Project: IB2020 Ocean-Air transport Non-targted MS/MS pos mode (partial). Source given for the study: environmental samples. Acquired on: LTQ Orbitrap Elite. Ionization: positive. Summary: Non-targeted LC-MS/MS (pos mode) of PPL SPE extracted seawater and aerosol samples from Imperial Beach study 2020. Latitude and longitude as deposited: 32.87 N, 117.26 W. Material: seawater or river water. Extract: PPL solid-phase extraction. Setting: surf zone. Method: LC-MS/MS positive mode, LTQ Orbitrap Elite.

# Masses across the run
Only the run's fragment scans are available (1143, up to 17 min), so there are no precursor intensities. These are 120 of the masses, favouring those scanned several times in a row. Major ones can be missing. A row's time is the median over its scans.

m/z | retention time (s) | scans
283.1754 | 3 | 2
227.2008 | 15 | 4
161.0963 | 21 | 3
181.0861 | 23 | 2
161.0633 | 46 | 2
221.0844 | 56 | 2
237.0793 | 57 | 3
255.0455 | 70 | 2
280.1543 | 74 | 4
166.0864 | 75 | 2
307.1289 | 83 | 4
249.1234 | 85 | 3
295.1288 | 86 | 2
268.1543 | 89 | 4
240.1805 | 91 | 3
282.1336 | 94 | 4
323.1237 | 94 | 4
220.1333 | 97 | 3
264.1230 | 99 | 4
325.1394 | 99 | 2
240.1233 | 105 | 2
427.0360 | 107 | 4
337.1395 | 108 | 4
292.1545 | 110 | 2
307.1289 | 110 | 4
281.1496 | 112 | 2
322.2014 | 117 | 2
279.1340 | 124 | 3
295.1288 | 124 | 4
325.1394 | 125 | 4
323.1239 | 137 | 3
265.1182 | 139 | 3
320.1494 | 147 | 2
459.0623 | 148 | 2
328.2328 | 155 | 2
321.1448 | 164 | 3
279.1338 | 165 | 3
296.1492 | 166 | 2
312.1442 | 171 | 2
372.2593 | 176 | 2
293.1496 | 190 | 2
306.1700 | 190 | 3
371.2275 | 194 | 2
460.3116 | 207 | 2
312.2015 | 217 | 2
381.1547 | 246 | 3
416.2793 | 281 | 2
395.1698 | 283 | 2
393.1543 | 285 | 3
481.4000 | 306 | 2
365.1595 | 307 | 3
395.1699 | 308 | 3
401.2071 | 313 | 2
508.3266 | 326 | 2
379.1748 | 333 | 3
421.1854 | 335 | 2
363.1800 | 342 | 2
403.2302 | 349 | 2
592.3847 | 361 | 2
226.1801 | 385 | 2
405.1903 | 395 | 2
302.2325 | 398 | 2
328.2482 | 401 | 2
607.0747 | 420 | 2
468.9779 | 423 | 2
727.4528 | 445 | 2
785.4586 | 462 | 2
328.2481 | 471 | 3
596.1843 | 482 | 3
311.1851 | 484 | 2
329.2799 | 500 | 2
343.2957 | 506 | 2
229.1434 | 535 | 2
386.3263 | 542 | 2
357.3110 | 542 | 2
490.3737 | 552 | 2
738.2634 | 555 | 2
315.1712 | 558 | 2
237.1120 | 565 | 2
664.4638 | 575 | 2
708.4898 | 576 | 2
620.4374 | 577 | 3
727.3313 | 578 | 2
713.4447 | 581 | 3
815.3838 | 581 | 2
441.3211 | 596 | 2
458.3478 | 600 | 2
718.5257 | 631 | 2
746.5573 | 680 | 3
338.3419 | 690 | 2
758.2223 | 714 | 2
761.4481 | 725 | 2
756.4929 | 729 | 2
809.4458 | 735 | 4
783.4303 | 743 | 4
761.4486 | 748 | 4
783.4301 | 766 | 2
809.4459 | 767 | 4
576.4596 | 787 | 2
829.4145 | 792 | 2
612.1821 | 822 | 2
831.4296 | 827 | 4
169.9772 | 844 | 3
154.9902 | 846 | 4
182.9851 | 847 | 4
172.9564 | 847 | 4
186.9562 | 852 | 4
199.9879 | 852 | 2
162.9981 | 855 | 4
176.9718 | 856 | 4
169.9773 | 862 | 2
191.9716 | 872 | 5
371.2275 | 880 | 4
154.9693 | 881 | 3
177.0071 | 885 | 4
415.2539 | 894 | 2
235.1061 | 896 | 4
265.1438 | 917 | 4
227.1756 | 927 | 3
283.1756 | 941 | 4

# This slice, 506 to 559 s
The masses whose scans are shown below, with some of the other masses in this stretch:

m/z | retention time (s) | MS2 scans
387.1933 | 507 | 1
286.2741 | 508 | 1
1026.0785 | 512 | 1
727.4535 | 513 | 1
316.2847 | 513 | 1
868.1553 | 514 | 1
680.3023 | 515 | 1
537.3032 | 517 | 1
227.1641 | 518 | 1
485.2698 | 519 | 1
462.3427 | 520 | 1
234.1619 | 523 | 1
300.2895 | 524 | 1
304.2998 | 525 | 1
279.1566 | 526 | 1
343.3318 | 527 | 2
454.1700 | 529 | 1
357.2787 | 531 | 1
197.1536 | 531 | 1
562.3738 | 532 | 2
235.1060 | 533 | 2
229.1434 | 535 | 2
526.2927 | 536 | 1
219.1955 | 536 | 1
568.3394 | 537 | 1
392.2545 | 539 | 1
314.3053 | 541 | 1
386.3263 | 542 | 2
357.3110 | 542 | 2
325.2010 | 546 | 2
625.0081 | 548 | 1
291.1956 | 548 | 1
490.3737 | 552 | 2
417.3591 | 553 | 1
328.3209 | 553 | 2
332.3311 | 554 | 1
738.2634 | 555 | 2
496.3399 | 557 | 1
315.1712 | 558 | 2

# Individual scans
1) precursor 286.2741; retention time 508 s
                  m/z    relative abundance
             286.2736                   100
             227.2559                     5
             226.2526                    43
Ion C17H36NO2+, likely [M+H]+ of C17H35NO2; structure open. Confidence 0.87.
Possible structures for C17H35NO2 [M+H]+ (probability): 3-(tetradecylamino)propanoic acid, CCCCCCCCCCCCCCNCCC(=O)O (0.11); something else (0.89)
Peak formulas, by exact mass: 286.2736 C17H36NO2+ precursor; 226.2526 C15H32N+ (C2H4O2 lost)

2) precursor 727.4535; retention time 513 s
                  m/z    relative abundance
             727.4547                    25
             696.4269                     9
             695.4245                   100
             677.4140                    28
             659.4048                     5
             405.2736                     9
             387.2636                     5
Formula candidates: C41H63N2O9+ 0.11. Mass differences fit CH4O to 695.4245.

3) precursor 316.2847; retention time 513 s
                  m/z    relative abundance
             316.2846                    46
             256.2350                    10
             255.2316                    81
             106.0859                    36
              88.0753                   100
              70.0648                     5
Ion C18H38NO3+, likely [M+H]+ of C18H37NO3; structure open. Confidence 0.98. Class: Fatty Acyls.
Peak formulas, by exact mass: 316.2846 C18H38NO3+ precursor; 255.2316 C16H31O2+ (C2H7NO lost); 106.0859 C4H12NO2+; 88.0753 C4H10NO+; 70.0648 C4H8N+

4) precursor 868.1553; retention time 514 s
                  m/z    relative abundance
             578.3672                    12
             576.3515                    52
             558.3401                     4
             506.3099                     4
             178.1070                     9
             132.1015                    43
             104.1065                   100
By mass alone: 132.1015 C6H14NO2+, 104.1065 C5H14NO+.

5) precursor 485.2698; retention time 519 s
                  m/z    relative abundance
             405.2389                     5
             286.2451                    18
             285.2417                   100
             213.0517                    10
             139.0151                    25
Formula candidates: C22H46O7PS+ 0.45.

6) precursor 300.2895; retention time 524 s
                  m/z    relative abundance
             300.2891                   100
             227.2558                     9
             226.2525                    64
Ion C18H38NO2+, likely [M+H]+ of C18H37NO2; structure open. Confidence 0.77.
Peak formulas, by exact mass: 300.2891 C18H38NO2+ precursor; 226.2525 C15H32N+ (C3H6O2 lost)

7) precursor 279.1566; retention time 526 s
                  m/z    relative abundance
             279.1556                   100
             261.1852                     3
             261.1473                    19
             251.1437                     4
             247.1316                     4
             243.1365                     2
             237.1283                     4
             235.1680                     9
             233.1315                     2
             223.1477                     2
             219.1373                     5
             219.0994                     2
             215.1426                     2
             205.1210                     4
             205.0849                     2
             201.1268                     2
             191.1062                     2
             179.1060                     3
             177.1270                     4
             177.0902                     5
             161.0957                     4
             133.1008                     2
No confident match or formula.

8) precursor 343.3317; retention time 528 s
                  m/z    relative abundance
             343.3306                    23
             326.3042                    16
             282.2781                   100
Ion C20H43N2O2+, likely [M+H]+ of C20H42N2O2; structure open. Confidence 0.99.
Possible structures for C20H42N2O2 [M+H]+ (probability): N-[2-(2-hydroxyethylamino)ethyl]hexadecanamide, CCCCCCCCCCCCCCCC(=O)NCCNCCO (0.16); CCCCCCCCCCCCCCCC(=O)N(CCN)CCO (in silico) (0.06); something else (0.78)
Peak formulas, by exact mass: 343.3306 C20H43N2O2+ precursor; 326.3042 C20H40NO2+ (NH3 lost); 282.2781 C18H36NO+ (C2H7NO lost)

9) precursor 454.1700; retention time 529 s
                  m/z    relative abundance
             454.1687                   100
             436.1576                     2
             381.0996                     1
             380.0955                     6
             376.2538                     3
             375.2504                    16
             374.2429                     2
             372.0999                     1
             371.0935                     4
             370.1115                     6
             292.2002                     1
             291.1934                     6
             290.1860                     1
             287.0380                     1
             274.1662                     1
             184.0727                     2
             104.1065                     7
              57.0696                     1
Mass differences fit H2O to 436.1576. By mass alone: 104.1065 C5H14NO+.

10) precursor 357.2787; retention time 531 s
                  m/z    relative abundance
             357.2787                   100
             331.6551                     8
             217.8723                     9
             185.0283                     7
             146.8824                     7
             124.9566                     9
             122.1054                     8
Composition C24H37O2+; not identified further. This scan alone may not settle the call.

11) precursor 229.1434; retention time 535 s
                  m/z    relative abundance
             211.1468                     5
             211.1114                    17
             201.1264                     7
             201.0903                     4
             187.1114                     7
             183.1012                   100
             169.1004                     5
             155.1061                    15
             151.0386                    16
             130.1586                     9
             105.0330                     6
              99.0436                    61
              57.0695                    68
Ion C12H21O4+, likely [M+H]+ of C12H20O4; structure open. Confidence 0.94. Class: Keto acids and derivatives.
Peak formulas, by exact mass: 183.1012 C10H15O3+ (C2H6O lost); 155.1061 C9H15O2+ (C3H6O2 lost); 105.0330 C7H5O+; 99.0436 C5H7O2+; 57.0695 C4H9+

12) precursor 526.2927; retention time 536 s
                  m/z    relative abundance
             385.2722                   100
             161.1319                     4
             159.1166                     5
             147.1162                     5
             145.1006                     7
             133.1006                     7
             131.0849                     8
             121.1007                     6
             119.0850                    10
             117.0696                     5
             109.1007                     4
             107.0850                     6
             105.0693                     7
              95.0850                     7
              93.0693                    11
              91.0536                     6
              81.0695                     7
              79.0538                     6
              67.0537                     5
LPE 22:6, C27H44NO7P, [M+H]+; lysophosphatidylethanolamine by its class-specific fragments. Double-bond position and branching are not determined.
Peak formulas, by exact mass: 385.2722 C25H37O3+; 161.1319 C12H17+; 159.1166 C12H15+; 147.1162 C11H15+; 145.1006 C11H13+; 133.1006 C10H13+; 131.0849 C10H11+; 121.1007 C9H13+; 119.0850 C9H11+; 117.0696 C9H9+; 109.1007 C8H13+; 107.0850 C8H11+; 105.0693 C8H9+; 95.0850 C7H11+; 93.0693 C7H9+; 91.0536 C7H7+; 81.0695 C6H9+; 79.0538 C6H7+; 67.0537 C5H7+

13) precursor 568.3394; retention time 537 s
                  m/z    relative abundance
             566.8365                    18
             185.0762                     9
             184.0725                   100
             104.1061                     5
[M+H]+ of LPC 22:6, C30H50NO7P (rule-based lipid annotation).
Peak formulas, by exact mass: 184.0725 C5H15NO4P+; 104.1061 C5H14NO+

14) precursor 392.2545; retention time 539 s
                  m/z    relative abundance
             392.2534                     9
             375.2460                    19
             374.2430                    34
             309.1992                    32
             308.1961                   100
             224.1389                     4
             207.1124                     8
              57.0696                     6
Ion C21H34N3O4+, likely [M+H]+ of C21H33N3O4; structure open. Confidence 0.96. Class: Benzene and substituted derivatives.
Possible structures for C21H33N3O4 [M+H]+ (probability): CC(C)(C)C(=O)Nc1cc(NC(=O)C(C)(C)C)c(O)c(NC(=O)C(C)(C)C)c1 (in silico) (0.04); CC(C)CC(=O)Nc1cc(NC(=O)CC(C)C)c(O)c(NC(=O)CC(C)C)c1 (in silico) (0.04); CCCCC(=O)Nc1cc(NC(=O)CCCC)c(O)c(NC(=O)CCCC)c1 (in silico) (0.03); something else (0.89)
Peak formulas, by exact mass: 392.2534 C21H34N3O4+ precursor; 374.2430 C21H32N3O3+ (H2O lost); 308.1961 C16H26N3O3+ (C5H8O lost); 224.1389 C11H18N3O2+; 207.1124 C11H15N2O2+; 57.0696 C4H9+

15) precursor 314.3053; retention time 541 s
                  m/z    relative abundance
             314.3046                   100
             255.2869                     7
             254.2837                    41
Ion C19H40NO2+, likely [M+H]+ of C19H39NO2; structure open. Confidence 0.83.
Peak formulas, by exact mass: 314.3046 C19H40NO2+ precursor; 254.2837 C17H36N+ (C2H4O2 lost)

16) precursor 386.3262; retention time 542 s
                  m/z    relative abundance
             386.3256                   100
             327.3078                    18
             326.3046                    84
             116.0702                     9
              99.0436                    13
Composition C22H44NO4+; not identified further. Confidence 1.00.
Peak formulas, by exact mass: 386.3256 C22H44NO4+ precursor; 326.3046 C20H40NO2+ (C2H4O2 lost); 116.0702 C5H10NO2+; 99.0436 C5H7O2+

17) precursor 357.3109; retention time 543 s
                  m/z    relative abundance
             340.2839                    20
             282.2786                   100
Ion C20H41N2O3+, likely [M+H]+ of C20H40N2O3; structure open. Confidence 0.98. Class: Carboxylic acids and derivatives.
Peak formulas, by exact mass: 340.2839 C20H38NO3+ (NH3 lost); 282.2786 C18H36NO+ (C2H5NO2 lost)

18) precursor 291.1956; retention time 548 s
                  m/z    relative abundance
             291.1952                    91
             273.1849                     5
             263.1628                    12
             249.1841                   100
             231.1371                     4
Composition C18H27O3+; not identified further. Confidence 1.00.
Peak formulas, by exact mass: 291.1952 C18H27O3+ precursor; 273.1849 C18H25O2+ (H2O lost); 263.1628 C16H23O3+ (C2H4 lost); 249.1841 C16H25O2+ (C2H2O lost); 231.1371 C15H19O2+ (C3H8O lost)

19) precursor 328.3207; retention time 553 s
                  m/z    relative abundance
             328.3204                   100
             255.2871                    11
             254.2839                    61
Composition C20H42NO2+; not identified further. Confidence 1.00. Class: Carboxylic acids and derivatives.
Peak formulas, by exact mass: 328.3204 C20H42NO2+ precursor; 254.2839 C17H36N+ (C3H6O2 lost)

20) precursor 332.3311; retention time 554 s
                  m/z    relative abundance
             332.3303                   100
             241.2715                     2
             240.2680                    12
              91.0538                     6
[M]+ of C23H42N: Benzyl-dimethyl-tetradecylammonium, CCCCCCCCCCCCCC[N+](C)(C)Cc1ccccc1, or an isomer much like it. Confidence 0.97. Class: Benzene and substituted derivatives.
Peak formulas, by exact mass: 332.3303 C23H42N+ precursor; 240.2680 C16H34N+ (C7H8 lost); 91.0538 C7H7+

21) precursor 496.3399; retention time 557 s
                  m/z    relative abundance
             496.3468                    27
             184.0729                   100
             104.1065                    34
Fragments are those of a lysophosphatidylcholine. Mass fits LPC 16:0, C24H50NO7P, as [M+H]+.
Peak formulas, by exact mass: 184.0729 C5H15NO4P+; 104.1065 C5H14NO+

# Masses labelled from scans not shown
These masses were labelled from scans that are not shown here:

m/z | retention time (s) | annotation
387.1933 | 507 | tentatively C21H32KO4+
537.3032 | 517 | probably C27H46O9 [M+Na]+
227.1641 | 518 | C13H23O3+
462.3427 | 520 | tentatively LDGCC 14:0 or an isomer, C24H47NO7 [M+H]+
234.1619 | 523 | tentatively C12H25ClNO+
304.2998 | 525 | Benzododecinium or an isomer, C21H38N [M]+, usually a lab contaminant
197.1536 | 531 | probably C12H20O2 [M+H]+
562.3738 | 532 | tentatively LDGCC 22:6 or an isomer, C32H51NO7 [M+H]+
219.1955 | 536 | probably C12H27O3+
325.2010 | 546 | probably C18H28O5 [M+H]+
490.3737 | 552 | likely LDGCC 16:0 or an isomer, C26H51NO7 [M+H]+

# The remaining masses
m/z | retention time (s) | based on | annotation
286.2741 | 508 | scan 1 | probably C17H35NO2 [M+H]+
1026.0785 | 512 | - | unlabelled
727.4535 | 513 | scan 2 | unlabelled
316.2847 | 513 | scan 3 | probably C18H37NO3 [M+H]+
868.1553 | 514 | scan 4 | unlabelled
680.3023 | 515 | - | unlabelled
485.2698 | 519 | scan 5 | unlabelled
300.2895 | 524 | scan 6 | probably C18H37NO2 [M+H]+
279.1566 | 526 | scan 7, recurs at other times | unlabelled (perhaps background, or a peak's tail)
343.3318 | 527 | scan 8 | probably C20H42N2O2 [M+H]+
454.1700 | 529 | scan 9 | unlabelled
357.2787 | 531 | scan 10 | probably C24H37O2+
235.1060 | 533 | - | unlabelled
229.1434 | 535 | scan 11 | probably C12H20O4 [M+H]+
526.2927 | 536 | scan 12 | LPE 22:6, C27H44NO7P [M+H]+
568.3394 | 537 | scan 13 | LPC 22:6, C30H50NO7P [M+H]+
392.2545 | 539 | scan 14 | probably C21H33N3O4 [M+H]+
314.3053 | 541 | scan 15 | probably C19H39NO2 [M+H]+
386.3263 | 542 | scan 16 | C22H44NO4+
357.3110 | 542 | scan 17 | probably C20H40N2O3 [M+H]+
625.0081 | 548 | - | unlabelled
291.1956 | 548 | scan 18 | C18H27O3+
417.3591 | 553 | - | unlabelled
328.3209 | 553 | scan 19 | C20H42NO2+
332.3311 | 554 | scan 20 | Benzyl-dimethyl-tetradecylammonium or an isomer, C23H42N [M]+, usually a lab contaminant
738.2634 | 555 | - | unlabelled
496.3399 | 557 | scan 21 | LPC 16:0, C24H50NO7P [M+H]+
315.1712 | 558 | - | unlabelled